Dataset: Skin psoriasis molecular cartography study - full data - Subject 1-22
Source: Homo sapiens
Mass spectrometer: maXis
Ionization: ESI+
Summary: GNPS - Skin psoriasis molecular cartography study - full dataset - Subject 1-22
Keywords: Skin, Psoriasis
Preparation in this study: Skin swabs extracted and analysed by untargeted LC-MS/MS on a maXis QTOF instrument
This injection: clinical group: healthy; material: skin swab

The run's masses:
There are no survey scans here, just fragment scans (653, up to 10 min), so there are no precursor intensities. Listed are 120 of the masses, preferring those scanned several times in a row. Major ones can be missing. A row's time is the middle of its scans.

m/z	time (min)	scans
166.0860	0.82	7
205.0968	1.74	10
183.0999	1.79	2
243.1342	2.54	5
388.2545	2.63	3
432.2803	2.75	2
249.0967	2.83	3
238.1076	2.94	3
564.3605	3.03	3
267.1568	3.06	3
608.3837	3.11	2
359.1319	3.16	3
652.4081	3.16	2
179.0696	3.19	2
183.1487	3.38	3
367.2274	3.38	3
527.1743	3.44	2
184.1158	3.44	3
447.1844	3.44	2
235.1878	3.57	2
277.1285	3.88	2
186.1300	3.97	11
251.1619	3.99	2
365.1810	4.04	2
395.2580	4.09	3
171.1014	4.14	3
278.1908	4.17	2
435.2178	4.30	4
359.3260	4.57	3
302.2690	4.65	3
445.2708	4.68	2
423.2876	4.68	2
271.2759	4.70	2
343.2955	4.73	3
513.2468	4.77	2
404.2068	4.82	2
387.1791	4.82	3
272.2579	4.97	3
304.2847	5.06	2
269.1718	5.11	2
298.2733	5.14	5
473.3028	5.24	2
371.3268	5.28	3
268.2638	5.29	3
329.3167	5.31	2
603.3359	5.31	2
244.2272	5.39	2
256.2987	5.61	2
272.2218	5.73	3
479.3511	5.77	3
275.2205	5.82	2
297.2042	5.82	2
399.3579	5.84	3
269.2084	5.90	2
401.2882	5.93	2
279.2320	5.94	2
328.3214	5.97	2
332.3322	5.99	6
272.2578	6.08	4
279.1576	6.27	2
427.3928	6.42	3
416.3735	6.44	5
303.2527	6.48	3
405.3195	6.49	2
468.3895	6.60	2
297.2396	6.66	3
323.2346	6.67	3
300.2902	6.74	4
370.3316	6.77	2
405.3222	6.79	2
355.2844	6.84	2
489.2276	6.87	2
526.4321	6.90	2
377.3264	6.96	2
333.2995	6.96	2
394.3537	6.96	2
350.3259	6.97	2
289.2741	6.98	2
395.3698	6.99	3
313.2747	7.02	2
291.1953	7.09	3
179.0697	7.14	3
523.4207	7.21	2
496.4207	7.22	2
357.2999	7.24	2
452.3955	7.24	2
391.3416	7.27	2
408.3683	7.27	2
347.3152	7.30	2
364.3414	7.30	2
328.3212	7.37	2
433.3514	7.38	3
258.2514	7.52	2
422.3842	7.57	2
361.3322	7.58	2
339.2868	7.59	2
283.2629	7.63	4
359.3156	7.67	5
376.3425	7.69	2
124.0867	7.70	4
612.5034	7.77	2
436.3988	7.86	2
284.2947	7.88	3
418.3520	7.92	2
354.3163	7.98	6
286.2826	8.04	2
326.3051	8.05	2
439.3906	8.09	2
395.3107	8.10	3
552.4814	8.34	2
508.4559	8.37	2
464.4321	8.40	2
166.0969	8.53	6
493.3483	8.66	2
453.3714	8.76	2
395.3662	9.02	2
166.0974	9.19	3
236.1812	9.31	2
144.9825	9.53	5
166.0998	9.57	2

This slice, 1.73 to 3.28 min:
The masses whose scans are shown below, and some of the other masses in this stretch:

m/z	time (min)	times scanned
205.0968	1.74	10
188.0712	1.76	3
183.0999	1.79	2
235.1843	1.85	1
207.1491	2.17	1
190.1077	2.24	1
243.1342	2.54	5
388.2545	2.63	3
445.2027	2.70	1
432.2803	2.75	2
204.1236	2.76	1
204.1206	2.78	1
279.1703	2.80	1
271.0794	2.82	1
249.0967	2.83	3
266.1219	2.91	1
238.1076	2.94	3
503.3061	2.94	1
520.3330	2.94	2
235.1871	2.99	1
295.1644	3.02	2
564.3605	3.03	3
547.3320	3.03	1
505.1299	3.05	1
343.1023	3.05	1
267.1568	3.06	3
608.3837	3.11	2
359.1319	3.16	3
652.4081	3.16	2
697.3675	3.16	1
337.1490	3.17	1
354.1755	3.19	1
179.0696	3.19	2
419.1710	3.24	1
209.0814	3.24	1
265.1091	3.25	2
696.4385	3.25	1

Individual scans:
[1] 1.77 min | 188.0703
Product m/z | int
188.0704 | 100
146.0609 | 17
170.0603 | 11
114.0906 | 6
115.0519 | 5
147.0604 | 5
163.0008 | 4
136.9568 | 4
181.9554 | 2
Composition C11H10NO2+; not identified further. Confidence 1.00.
Assigned peaks:
- m/z 188.0704 precursor
- m/z 170.0603 C11H8NO+ (loss of H2O)
- m/z 146.0609 C9H8NO+ (loss of C2H2O)

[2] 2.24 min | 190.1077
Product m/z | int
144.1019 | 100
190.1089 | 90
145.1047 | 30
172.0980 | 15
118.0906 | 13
Composition C8H16NO4+; not identified further. Confidence 1.00. Class: Carboxylic acids and derivatives.
Assigned peaks:
- m/z 190.1089 precursor
- m/z 172.0980 C8H14NO3+ (loss of H2O)
- m/z 144.1019 C7H14NO2+ (loss of CH2O2)

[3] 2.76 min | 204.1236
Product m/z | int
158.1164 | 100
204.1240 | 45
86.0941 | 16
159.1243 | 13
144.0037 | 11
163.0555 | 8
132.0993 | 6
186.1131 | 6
Composition C9H18NO4+; not identified further. Confidence 0.92. Class: Carboxylic acids and derivatives.
Assigned peaks:
- m/z 204.1240 precursor
- m/z 186.1131 C9H16NO3+ (loss of H2O)
- m/z 158.1164 C8H16NO2+ (loss of CH2O2)

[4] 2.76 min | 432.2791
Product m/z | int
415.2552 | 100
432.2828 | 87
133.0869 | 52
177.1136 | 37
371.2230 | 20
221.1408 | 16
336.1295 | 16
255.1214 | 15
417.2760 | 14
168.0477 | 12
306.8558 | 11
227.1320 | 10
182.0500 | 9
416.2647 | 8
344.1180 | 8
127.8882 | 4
Composition C18H42NO10+; not identified further. This ion alone may not settle the call. Confidence 0.90.
Assigned peaks:
- m/z 432.2828 precursor
- m/z 415.2552 C18H39O10+ (loss of NH3)
- m/z 221.1408 C13H19NO2+•
- m/z 177.1136 C11H15NO+•
- m/z 133.0869 C6H13O3+

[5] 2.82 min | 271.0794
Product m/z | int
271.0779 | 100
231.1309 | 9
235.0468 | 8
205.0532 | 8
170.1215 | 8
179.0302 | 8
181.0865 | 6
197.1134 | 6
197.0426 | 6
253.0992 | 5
Best ion formula, uncertain: C10H16NaO7+. This ion alone may not settle the call.

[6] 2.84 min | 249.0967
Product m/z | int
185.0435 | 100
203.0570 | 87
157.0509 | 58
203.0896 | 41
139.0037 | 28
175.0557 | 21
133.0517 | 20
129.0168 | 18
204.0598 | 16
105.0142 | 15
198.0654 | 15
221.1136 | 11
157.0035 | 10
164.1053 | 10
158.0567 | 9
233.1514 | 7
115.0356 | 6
Composition C10H17O7+; not identified further. A better scan would help confirm this.

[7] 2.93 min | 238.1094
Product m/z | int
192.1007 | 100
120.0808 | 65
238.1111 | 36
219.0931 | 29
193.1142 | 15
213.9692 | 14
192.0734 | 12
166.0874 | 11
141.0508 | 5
Tentatively N-lactoyl-phenylalanine, CC(O)C(=O)NC(Cc1ccccc1)C(=O)O (C12H15NO4, [M+H]+). Confidence 0.58. Class: Carboxylic acids and derivatives.
Structure candidates for C12H15NO4 [M+H]+, most likely first:
- N-lactoyl-phenylalanine, CC(O)C(=O)NC(Cc1ccccc1)C(=O)O: 0.58
- 3-hydroxypropionyl phenylalanine, O=C(CCO)NC(Cc1ccccc1)C(=O)O: 0.07
- none of these: 0.35
Assigned peaks:
- m/z 192.1007 C11H14NO2+ (loss of CH2O2)
- m/z 166.0874 C9H12NO2+ (loss of C3H4O2)
- m/z 120.0808 C8H10N+

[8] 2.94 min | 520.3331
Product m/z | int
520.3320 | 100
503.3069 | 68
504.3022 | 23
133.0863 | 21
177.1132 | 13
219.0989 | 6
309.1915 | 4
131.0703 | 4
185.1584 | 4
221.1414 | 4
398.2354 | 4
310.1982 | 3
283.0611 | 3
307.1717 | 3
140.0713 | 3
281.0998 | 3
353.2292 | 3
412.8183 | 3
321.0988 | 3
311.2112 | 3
Composition C22H50NO12+; not identified further. Confidence 1.00. Class: Organooxygen compounds.
Assigned peaks:
- m/z 520.3320 precursor
- m/z 504.3022 C21H46NO12+ (loss of CH4)
- m/z 503.3069 C22H47O12+ (loss of NH3)
- m/z 281.0998 C14H17O6+
- m/z 177.1132 C8H17O4+
- m/z 133.0863 C6H13O3+
- m/z 131.0703 C6H11O3+

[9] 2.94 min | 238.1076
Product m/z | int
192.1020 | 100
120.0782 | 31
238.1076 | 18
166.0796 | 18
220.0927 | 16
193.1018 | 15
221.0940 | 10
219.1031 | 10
Likely formula C12H15NO4 ([M+H]+, ion C12H16NO4+). Confidence 0.92. Class: Carboxylic acids and derivatives. A better scan would help confirm this.
Structure candidates for C12H15NO4 [M+H]+, most likely first:
- N-lactoyl-phenylalanine, CC(O)C(=O)NC(Cc1ccccc1)C(=O)O: 0.29
- 3-hydroxypropionyl phenylalanine, O=C(CCO)NC(Cc1ccccc1)C(=O)O: 0.05
- none of these: 0.66
Assigned peaks:
- m/z 238.1076 precursor
- m/z 192.1020 C11H14NO2+ (loss of CH2O2)

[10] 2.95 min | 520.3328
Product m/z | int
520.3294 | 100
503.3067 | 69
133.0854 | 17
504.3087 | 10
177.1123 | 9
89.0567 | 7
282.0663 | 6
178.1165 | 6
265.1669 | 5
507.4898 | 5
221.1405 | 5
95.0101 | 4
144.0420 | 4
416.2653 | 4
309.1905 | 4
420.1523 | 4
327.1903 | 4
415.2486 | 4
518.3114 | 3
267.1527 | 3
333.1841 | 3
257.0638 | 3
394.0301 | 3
[M+NH4]+ of C22H46O12, probably undecaethylene glycol, OCCOCCOCCOCCOCCOCCOCCOCCOCCOCCOCCO. Confidence 0.80. Class: Organooxygen compounds.
Structure candidates for C22H46O12 [M+NH4]+, most likely first:
- undecaethylene glycol, OCCOCCOCCOCCOCCOCCOCCOCCOCCOCCOCCO: 0.80
- none of these: 0.20
Assigned peaks:
- m/z 520.3294 precursor
- m/z 503.3067 C22H47O12+ (loss of NH3)
- m/z 416.2653 C21H38NO7+
- m/z 257.0638 C11H13O7+
- m/z 177.1123 C8H17O4+ (*CCOCCOCCOCCO)
- m/z 133.0854 C6H13O3+ (*CCOCCOCCO)

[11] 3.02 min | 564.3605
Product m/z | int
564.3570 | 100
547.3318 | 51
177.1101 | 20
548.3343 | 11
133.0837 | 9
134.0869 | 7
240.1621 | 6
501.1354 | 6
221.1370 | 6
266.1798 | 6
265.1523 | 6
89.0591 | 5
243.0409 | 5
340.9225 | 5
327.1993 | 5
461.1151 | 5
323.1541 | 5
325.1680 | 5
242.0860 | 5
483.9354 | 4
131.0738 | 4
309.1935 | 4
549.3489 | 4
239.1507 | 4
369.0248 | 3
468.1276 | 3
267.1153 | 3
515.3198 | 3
[M+NH4]+ of C24H50O13, probably dodecaethylene glycol, OCCOCCOCCOCCOCCOCCOCCOCCOCCOCCOCCOCCO.

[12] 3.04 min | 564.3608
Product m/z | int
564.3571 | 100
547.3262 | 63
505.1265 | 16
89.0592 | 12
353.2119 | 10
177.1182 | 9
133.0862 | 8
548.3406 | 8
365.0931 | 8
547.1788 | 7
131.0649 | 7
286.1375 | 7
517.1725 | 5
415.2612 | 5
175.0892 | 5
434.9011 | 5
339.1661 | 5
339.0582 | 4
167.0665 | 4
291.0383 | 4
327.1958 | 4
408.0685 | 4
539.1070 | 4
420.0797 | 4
Composition C24H54NO13+; not identified further. A better scan would help confirm this.

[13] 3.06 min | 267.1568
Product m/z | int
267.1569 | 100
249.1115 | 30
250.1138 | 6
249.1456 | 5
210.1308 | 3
Best ion formula, uncertain: C15H23O4+. A better scan would help confirm this.

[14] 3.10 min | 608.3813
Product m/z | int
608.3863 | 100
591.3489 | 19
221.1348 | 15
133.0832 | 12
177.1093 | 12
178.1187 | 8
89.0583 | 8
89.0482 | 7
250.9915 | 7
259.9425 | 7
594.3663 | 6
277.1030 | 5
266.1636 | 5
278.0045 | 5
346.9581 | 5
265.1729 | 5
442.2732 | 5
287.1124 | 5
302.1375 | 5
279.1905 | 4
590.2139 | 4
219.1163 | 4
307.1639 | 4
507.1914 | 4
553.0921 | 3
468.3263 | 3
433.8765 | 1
Best ion formula, uncertain: C26H58NO14+.

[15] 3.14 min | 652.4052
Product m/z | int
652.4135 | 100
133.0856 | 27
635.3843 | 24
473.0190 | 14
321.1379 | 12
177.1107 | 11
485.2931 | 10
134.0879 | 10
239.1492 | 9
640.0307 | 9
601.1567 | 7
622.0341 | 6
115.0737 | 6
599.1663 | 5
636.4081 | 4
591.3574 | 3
Best ion formula, uncertain: C28H62NO15+. A better scan would help confirm this.

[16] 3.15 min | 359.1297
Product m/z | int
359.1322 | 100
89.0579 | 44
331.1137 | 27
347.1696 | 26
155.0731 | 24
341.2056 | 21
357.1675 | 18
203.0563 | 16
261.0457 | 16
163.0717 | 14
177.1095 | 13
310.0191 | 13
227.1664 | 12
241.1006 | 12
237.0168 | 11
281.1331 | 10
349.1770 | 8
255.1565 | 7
Best ion formula, uncertain: C14H24NaO9+. This ion alone may not settle the call.

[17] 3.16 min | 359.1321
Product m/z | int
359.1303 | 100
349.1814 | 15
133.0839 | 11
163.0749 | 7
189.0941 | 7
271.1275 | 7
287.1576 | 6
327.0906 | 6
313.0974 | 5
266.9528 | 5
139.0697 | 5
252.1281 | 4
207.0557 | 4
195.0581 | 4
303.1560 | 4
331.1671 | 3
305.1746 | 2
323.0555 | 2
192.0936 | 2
Best ion formula, uncertain: C14H24NaO9+. This ion alone may not settle the call.

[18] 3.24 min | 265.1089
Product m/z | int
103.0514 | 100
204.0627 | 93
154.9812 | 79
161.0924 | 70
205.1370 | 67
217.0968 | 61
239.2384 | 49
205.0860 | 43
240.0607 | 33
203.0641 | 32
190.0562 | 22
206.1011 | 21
Best ion formula, uncertain: C14H17O5+. A better scan would help confirm this.

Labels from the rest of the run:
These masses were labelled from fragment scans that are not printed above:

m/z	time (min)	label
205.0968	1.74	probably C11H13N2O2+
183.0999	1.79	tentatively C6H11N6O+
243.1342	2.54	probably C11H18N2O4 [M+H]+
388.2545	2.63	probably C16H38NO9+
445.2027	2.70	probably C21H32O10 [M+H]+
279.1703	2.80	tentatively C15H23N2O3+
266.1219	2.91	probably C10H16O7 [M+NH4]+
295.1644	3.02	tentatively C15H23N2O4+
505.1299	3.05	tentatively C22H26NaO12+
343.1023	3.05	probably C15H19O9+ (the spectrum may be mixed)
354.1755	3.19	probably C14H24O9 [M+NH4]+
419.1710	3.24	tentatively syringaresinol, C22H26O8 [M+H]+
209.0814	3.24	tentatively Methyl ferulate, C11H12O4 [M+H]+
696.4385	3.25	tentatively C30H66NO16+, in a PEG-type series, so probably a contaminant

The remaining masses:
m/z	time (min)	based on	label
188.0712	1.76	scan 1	C11H10NO2+
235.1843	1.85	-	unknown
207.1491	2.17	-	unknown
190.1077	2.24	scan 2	C8H16NO4+
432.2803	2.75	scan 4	probably C18H42NO10+
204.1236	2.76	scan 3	C9H18NO4+
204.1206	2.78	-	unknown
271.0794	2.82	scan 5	tentatively C10H16NaO7+
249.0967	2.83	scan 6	probably C10H17O7+
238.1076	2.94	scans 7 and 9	tentatively N-lactoyl-phenylalanine, C12H15NO4 [M+H]+
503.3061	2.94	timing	probably [M+H]+ of the molecule that gives 520.3330 (likely undecaethylene glycol), usually a lab contaminant
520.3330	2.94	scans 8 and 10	likely undecaethylene glycol, C22H46O12 [M+NH4]+, usually a lab contaminant
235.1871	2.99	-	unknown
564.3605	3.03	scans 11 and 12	likely dodecaethylene glycol, C24H50O13 [M+NH4]+, usually a lab contaminant
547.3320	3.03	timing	probably [M+H]+ of the molecule that gives 564.3605 (likely dodecaethylene glycol), usually a lab contaminant
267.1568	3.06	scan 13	tentatively C15H23O4+
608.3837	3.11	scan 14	tentatively C26H58NO14+, in a PEG-type series, so probably a contaminant
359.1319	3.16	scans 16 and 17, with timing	probably [M+Na]+ of the molecule that gives 354.1755 (C14H24O9)
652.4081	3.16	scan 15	tentatively C28H62NO15+, in a PEG-type series, so probably a contaminant
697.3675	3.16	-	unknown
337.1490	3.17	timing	probably [M+H]+ of the molecule that gives 354.1755 (C14H24O9)
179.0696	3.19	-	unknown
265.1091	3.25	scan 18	tentatively C14H17O5+

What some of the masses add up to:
- At 2.94 min, 2 masses probably come from one molecule, likely undecaethylene glycol (C22H46O12), usually a lab contaminant: 520.3330 [M+NH4]+ and 503.3061 [M+H]+.
- At 3.03 min, 2 masses probably come from one molecule, likely dodecaethylene glycol (C24H50O13), usually a lab contaminant: 564.3605 [M+NH4]+ and 547.3320 [M+H]+.
- At 3.19 min, 3 masses probably come from one molecule, C14H24O9: 354.1755 [M+NH4]+, 337.1490 [M+H]+ and 359.1319 [M+Na]+.